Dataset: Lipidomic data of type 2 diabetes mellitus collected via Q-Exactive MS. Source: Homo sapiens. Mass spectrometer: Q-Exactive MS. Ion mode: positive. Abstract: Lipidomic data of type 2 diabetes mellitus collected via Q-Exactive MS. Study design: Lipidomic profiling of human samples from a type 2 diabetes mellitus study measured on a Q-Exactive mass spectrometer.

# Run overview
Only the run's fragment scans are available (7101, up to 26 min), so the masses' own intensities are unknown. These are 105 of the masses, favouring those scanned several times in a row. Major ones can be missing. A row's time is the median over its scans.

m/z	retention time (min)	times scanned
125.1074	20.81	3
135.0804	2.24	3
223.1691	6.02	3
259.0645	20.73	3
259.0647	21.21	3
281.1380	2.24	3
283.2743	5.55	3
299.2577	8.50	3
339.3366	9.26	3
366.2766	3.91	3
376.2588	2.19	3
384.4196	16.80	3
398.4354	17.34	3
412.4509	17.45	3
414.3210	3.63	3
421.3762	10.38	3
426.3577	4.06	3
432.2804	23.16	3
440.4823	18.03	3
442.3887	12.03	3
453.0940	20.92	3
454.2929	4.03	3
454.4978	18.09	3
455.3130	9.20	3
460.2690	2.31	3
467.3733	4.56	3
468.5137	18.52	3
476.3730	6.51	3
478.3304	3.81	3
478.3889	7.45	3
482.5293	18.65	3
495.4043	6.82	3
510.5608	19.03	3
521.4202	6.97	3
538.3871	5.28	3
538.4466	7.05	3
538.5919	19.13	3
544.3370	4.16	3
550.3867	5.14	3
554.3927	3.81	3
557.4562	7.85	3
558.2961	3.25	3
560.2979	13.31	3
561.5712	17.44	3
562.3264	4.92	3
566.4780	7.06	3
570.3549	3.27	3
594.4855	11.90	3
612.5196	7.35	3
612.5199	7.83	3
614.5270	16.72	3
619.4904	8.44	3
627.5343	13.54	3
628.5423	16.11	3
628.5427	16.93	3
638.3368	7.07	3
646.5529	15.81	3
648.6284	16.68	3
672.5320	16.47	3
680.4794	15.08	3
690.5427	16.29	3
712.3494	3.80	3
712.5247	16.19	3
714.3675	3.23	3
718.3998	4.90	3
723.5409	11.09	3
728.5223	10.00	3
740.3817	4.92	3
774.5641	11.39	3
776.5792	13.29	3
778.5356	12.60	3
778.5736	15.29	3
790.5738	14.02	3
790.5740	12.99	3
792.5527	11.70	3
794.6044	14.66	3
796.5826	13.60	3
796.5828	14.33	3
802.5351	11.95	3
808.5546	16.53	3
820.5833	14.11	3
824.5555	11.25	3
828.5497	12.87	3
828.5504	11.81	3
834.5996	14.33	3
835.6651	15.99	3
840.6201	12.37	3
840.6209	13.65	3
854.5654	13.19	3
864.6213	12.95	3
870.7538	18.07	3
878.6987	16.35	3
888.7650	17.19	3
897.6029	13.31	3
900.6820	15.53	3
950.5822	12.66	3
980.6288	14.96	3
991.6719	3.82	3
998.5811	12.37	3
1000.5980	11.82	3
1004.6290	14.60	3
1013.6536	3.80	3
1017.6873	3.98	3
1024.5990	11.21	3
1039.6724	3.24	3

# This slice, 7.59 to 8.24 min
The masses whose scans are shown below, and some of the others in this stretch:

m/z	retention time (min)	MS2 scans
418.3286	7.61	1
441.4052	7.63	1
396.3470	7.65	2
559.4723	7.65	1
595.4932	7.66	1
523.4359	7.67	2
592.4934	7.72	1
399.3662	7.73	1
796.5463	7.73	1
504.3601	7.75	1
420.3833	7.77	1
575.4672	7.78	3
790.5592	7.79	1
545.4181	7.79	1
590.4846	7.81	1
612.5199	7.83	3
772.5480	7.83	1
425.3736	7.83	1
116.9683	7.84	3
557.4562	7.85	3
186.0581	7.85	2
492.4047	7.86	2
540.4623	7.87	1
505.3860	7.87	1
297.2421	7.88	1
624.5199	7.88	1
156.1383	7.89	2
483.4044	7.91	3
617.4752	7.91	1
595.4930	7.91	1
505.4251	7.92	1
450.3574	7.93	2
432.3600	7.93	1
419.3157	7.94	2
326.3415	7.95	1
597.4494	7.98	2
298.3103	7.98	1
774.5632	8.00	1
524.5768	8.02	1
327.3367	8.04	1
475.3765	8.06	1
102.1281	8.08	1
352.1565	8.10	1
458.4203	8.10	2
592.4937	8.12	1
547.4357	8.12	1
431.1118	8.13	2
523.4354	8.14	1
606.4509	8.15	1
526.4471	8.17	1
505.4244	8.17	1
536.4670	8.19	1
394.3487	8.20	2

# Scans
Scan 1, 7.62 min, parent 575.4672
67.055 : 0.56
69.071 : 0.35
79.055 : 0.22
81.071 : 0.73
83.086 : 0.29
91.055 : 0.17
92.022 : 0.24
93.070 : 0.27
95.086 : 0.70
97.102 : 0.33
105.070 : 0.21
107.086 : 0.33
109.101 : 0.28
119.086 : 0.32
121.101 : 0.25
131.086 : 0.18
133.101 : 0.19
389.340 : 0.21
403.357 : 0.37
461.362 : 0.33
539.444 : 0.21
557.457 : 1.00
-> Ion formula C36H63O5+; adduct and structure open. Estimated probability 0.97.
Peak assignments:
  m/z 557.457 C36H61O4+
  m/z 461.362 C29H49O4+
  m/z 133.101 C10H13+
  m/z 131.086 C10H11+
  m/z 121.101 C9H13+
  m/z 119.086 C9H11+
  m/z 109.101 C8H13+
  m/z 107.086 C8H11+
  m/z 105.070 C8H9+
  m/z 97.102 C7H13+
  m/z 95.086 C7H11+
  m/z 93.070 C7H9+
  m/z 91.055 C7H7+
  m/z 83.086 C6H11+
  m/z 81.071 C6H9+
  m/z 79.055 C6H7+
  m/z 69.071 C5H9+
  m/z 67.055 C5H7+

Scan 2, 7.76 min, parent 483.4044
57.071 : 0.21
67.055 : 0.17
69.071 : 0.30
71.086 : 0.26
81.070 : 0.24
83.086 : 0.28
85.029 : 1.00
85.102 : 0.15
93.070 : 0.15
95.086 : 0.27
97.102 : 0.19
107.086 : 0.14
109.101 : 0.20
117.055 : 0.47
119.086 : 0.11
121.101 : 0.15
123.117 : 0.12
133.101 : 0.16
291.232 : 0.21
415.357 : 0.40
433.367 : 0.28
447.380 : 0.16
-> Tentative formulas, best first: C29H55O5+ 0.81. The first would be C29H54O5 as [M+H]+. Under C29H55O5+: peaks explained: 415.357 C28H47O2+, 133.101 C10H13+, 123.117 C9H15+, 121.101 C9H13+, 119.086 C9H11+, 117.055 C5H9O3+, 109.101 C8H13+, 107.086 C8H11+, 97.102 C7H13+, 95.086 C7H11+, 93.070 C7H9+, 85.102 C6H13+, 85.029 C4H5O2+, 83.086 C6H11+, 81.070 C6H9+, 71.086 C5H11+, 69.071 C5H9+, 67.055 C5H7+, 57.071 C4H9+. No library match.

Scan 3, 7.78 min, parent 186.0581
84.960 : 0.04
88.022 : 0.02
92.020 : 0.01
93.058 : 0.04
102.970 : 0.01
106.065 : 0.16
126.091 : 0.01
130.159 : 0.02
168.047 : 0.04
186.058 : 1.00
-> Tentative composition C8H12NO2S+. Estimated probability 0.62.
Peak assignments:
  m/z 186.058 C8H12NO2S+ (precursor)
  m/z 168.047 C8H10NOS+
  m/z 106.065 C7H8N+
  m/z 93.058 C6H7N+•
  m/z 88.022 C3H6NS+

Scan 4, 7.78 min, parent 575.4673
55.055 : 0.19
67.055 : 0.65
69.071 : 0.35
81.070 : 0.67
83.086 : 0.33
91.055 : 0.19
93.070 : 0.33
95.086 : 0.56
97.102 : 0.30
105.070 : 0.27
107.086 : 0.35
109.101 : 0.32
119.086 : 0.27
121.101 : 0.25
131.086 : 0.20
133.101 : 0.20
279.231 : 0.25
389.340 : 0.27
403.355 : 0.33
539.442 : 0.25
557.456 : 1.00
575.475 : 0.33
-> Tentative composition C36H63O5+. Estimated probability 0.86. Class: Glycerolipids.
Peak assignments:
  m/z 575.475 C36H63O5+ (precursor)
  m/z 557.456 C36H61O4+
  m/z 133.101 C10H13+
  m/z 131.086 C10H11+
  m/z 121.101 C9H13+
  m/z 119.086 C9H11+
  m/z 109.101 C8H13+
  m/z 107.086 C8H11+
  m/z 105.070 C8H9+
  m/z 97.102 C7H13+
  m/z 95.086 C7H11+
  m/z 93.070 C7H9+
  m/z 91.055 C7H7+
  m/z 83.086 C6H11+
  m/z 81.070 C6H9+
  m/z 69.071 C5H9+
  m/z 67.055 C5H7+
  m/z 55.055 C4H7+

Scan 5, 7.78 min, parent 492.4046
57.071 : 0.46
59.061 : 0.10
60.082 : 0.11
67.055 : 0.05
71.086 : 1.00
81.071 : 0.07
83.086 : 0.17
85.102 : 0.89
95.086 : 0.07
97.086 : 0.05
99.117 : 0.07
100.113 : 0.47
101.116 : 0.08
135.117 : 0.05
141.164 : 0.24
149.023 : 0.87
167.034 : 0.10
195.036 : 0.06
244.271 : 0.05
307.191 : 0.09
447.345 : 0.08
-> Tentative composition C30H54NO4+. Estimated probability 0.82.
Peak assignments:
  m/z 307.191 C18H27O4+
  m/z 167.034 C8H7O4+
  m/z 149.023 C8H5O3+
  m/z 141.164 C10H21+
  m/z 135.117 C10H15+
  m/z 99.117 C7H15+
  m/z 95.086 C7H11+
  m/z 85.102 C6H13+
  m/z 83.086 C6H11+
  m/z 81.071 C6H9+
  m/z 71.086 C5H11+
  m/z 67.055 C5H7+
  m/z 57.071 C4H9+

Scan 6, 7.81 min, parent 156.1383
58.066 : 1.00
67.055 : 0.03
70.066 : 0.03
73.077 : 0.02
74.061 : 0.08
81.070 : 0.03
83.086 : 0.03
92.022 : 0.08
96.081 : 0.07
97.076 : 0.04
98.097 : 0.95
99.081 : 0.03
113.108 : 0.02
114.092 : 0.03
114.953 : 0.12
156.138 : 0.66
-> [M+H]+ of C9H17NO; best candidate, uncertain: Triacetonamine, CC1(C)CC(=O)CC(C)(C)N1. Estimated probability 0.66.
Possible structures for C9H17NO [M+H]+ (probability):
  66% Triacetonamine, CC1(C)CC(=O)CC(C)(C)N1
  34% something else
Peak assignments:
  m/z 156.138 C9H18NO+ (precursor)
  m/z 98.097 C6H12N+
  m/z 96.081 C6H10N+
  m/z 74.061 C3H8NO+
  m/z 58.066 C3H8N+

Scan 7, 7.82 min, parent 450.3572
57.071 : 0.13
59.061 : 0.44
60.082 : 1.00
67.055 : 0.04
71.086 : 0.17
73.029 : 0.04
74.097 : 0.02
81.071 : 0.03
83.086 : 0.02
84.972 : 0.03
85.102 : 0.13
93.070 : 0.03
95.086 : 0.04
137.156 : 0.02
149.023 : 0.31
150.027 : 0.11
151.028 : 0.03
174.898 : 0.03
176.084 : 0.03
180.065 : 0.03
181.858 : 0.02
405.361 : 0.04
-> Tentative composition C27H48NO4+. This ion alone may not settle the call. Estimated probability 0.65.
Peak assignments:
  m/z 149.023 C8H5O3+
  m/z 85.102 C6H13+
  m/z 71.086 C5H11+
  m/z 57.071 C4H9+

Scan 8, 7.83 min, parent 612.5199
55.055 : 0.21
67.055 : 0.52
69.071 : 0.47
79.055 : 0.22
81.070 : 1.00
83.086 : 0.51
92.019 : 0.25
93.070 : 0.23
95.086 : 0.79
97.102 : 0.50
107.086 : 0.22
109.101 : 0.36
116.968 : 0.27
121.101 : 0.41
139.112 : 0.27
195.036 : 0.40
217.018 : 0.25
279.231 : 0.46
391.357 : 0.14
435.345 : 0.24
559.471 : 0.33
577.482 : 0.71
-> Tentative composition C36H70NO6+.
Peak assignments:
  m/z 139.112 C9H15O+
  m/z 121.101 C9H13+
  m/z 109.101 C8H13+
  m/z 107.086 C8H11+
  m/z 97.102 C7H13+
  m/z 95.086 C7H11+
  m/z 93.070 C7H9+
  m/z 83.086 C6H11+
  m/z 81.070 C6H9+
  m/z 79.055 C6H7+
  m/z 69.071 C5H9+
  m/z 67.055 C5H7+
  m/z 55.055 C4H7+

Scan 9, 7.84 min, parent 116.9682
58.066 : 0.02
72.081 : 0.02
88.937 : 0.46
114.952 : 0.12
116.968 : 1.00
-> Reads as inorganic or metal-containing ion. Estimated probability 0.80.

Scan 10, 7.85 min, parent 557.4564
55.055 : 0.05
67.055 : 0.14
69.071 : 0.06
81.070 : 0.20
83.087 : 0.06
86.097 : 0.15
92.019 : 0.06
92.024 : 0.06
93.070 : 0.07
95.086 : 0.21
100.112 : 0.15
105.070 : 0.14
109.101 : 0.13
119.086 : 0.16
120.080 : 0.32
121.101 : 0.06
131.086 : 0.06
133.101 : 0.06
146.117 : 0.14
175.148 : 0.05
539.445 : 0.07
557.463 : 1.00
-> Low-mass fragments fit 131.086 C10H11+, 121.101 C9H13+, 119.086 C9H11+, 109.101 C8H13+, 105.070 C8H9+, 100.112 C6H14N+, 95.086 C7H11+, 93.070 C7H9+, 92.024 C4H2N3+, 86.097 C5H12N+, 81.070 C6H9+, 69.071 C5H9+, 67.055 C5H7+. Commonly read as 86.097 (leucine or isoleucine immonium), though other structures fit. No confident formula. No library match.

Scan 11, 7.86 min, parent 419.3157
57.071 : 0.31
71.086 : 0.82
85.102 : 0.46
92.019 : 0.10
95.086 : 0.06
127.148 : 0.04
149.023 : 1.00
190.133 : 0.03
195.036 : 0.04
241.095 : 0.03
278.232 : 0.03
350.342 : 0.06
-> C26H43O4+; most likely C26H42O4 as [M+H]+. No structure assigned. Estimated probability 0.97.
Peak assignments:
  m/z 149.023 C8H5O3+
  m/z 127.148 C9H19+
  m/z 95.086 C7H11+
  m/z 85.102 C6H13+
  m/z 71.086 C5H11+
  m/z 57.071 C4H9+

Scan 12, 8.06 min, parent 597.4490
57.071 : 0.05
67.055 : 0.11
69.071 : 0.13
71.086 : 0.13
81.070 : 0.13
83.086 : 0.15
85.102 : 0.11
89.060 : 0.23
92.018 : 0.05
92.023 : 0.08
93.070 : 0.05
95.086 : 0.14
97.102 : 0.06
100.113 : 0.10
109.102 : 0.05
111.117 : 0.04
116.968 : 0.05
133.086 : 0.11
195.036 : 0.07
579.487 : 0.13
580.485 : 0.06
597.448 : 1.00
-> Tentative composition C36H62NaO5+. This ion alone may not settle the call. Estimated probability 0.82.
Peak assignments:
  m/z 597.448 C36H62NaO5+ (precursor)
  m/z 111.117 C8H15+
  m/z 109.102 C8H13+
  m/z 97.102 C7H13+
  m/z 95.086 C7H11+
  m/z 93.070 C7H9+
  m/z 85.102 C6H13+
  m/z 83.086 C6H11+
  m/z 81.070 C6H9+
  m/z 71.086 C5H11+
  m/z 69.071 C5H9+
  m/z 67.055 C5H7+
  m/z 57.071 C4H9+

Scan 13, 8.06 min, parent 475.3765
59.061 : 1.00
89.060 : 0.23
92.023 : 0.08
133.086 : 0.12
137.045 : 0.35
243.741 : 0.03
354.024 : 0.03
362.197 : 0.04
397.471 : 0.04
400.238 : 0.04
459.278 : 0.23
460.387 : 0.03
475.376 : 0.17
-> Tentative composition C30H51O4+. This ion alone may not settle the call. Much of the strong signal is not assigned to this ion.

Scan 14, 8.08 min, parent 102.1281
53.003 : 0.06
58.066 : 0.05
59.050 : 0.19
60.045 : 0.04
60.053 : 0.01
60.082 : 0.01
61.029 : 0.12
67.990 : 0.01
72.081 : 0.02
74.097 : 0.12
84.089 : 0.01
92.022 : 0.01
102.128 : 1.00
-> Tentative composition C6H16N+.

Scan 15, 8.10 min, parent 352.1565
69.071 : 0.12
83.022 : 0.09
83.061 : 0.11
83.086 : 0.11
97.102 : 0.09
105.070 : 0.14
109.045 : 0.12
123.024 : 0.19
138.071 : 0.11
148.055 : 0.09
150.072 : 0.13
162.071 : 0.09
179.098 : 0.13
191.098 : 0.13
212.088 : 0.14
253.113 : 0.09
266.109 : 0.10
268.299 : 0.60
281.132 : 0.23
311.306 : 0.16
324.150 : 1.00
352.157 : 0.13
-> Low-mass fragments fit 105.070 C8H9+, 97.102 C7H13+, 83.086 C6H11+, 83.061 C4H7N2+, 69.071 C5H9+. No confident formula. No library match.

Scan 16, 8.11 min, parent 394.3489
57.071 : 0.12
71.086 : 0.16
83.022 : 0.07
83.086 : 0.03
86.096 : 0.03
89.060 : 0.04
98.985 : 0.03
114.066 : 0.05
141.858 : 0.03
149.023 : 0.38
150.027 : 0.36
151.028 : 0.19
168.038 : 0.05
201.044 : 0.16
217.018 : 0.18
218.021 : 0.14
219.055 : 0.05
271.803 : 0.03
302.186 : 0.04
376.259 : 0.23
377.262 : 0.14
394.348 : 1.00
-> Low-mass fragments fit 89.060 C4H9O2+, 86.096 C5H12N+, 83.086 C6H11+, 71.086 C5H11+. No confident formula. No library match.

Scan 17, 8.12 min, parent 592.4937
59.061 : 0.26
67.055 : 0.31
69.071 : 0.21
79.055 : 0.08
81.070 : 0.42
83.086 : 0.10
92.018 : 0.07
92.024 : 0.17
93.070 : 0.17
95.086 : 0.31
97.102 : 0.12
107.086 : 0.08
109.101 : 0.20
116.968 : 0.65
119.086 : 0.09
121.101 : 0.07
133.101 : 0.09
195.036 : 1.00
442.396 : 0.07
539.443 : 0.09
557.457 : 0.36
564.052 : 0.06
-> Mass differences fit H2O + NH3 to 557.457. Low-mass fragments fit 133.101 C10H13+, 121.101 C9H13+, 119.086 C9H11+, 109.101 C8H13+, 107.086 C8H11+, 97.102 C7H13+, 95.086 C7H11+, 93.070 C7H9+, 83.086 C6H11+, 81.070 C6H9+, 79.055 C6H7+, 69.071 C5H9+, 67.055 C5H7+, 59.061 C2H7N2+. No confident formula. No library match.

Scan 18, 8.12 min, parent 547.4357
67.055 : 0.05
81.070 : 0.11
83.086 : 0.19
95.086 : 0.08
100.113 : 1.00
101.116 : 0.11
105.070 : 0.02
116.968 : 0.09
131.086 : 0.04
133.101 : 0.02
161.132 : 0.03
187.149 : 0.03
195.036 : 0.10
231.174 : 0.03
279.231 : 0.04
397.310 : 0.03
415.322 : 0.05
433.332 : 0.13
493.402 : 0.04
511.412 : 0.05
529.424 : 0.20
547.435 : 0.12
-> Low-mass fragments fit 100.113 C6H14N+, 95.086 C7H11+, 83.086 C6H11+, 81.070 C6H9+, 67.055 C5H7+. No confident formula. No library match.

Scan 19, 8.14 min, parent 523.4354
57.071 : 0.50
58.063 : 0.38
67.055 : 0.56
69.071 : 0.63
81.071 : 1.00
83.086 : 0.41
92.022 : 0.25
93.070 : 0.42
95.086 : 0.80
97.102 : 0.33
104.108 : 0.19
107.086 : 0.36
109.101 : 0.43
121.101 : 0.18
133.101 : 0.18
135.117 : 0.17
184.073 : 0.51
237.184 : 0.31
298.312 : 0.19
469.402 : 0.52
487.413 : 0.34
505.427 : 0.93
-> Mass differences fit H2O to 505.427. Low-mass fragments fit 135.117 C10H15+, 133.101 C10H13+, 121.101 C9H13+, 109.101 C8H13+, 107.086 C8H11+, 104.108 C5H14NO+, 97.102 C7H13+, 95.086 C7H11+, 93.070 C7H9+, 83.086 C6H11+, 81.071 C6H9+, 69.071 C5H9+, 67.055 C5H7+, 57.071 C4H9+. Commonly read as 104.108 (choline), though other structures fit. No confident formula. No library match.

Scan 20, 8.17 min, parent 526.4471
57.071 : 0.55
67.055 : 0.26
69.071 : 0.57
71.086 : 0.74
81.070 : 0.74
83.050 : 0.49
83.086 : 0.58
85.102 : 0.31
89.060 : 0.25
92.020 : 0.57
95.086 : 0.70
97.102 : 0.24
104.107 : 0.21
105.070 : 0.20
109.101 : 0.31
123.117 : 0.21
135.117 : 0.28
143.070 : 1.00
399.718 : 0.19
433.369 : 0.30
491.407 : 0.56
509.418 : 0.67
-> Tentative composition C31H60NO5+. Estimated probability 0.74.
Peak assignments:
  m/z 433.369 C28H49O3+
  m/z 143.070 C7H11O3+
  m/z 135.117 C10H15+
  m/z 123.117 C9H15+
  m/z 109.101 C8H13+
  m/z 105.070 C8H9+
  m/z 97.102 C7H13+
  m/z 95.086 C7H11+
  m/z 85.102 C6H13+
  m/z 83.086 C6H11+
  m/z 83.050 C5H7O+
  m/z 81.070 C6H9+
  m/z 71.086 C5H11+
  m/z 69.071 C5H9+
  m/z 67.055 C5H7+
  m/z 57.071 C4H9+

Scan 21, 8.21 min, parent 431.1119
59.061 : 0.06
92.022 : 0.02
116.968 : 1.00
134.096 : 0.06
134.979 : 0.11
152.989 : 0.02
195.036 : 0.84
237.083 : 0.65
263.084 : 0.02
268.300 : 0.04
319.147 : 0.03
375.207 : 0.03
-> Low-mass fragments fit 134.096 C9H12N+, 59.061 C2H7N2+. No confident formula. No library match.

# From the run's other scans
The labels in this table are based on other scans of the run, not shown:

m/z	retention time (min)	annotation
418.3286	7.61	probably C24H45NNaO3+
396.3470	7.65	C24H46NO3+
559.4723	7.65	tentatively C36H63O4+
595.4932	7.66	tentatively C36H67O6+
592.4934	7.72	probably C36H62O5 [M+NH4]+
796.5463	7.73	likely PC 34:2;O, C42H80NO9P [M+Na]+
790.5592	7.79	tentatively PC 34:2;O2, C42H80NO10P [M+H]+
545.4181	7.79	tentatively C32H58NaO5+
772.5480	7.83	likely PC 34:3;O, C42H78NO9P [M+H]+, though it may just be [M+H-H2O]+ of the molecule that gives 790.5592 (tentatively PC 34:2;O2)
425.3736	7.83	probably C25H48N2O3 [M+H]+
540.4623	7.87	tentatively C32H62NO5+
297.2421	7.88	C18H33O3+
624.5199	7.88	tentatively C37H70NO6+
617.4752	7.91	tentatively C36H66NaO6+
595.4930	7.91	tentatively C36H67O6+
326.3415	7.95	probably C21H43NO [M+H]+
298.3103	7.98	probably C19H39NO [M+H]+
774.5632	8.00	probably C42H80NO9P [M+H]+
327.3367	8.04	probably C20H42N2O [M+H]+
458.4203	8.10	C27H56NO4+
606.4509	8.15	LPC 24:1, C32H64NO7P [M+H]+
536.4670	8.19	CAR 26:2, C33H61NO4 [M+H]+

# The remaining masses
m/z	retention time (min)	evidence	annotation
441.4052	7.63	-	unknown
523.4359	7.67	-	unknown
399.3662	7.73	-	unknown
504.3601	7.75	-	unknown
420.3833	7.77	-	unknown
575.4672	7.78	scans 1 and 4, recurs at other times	C36H63O5+ (perhaps background, or a peak's tail)
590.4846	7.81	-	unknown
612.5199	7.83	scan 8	tentatively C36H70NO6+
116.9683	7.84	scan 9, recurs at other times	probably an inorganic or metal-containing ion (perhaps background, or a peak's tail)
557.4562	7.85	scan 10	unknown
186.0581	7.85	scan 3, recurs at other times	tentatively C8H12NO2S+ (perhaps background, or a peak's tail)
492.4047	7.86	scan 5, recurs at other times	tentatively C30H54NO4+ (perhaps background, or a peak's tail)
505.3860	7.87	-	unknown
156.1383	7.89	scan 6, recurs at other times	tentatively Triacetonamine, C9H17NO [M+H]+, usually a lab contaminant (perhaps background, or a peak's tail)
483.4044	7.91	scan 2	unknown
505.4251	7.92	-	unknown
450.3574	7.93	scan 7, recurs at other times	tentatively C27H48NO4+ (perhaps background, or a peak's tail)
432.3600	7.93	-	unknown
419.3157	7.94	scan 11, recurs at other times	probably C26H42O4 [M+H]+ (perhaps background, or a peak's tail)
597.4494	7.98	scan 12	tentatively C36H62NaO5+
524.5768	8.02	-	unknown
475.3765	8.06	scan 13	tentatively C30H51O4+ (the spectrum may be mixed)
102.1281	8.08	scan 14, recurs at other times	tentatively C6H16N+ (perhaps background, or a peak's tail)
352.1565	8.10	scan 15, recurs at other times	unknown (perhaps background, or a peak's tail)
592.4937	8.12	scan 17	unknown
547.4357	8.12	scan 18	unknown
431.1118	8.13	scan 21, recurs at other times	unknown (perhaps background, or a peak's tail)
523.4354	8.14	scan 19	unknown
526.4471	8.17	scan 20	tentatively C31H60NO5+
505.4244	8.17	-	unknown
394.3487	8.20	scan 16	unknown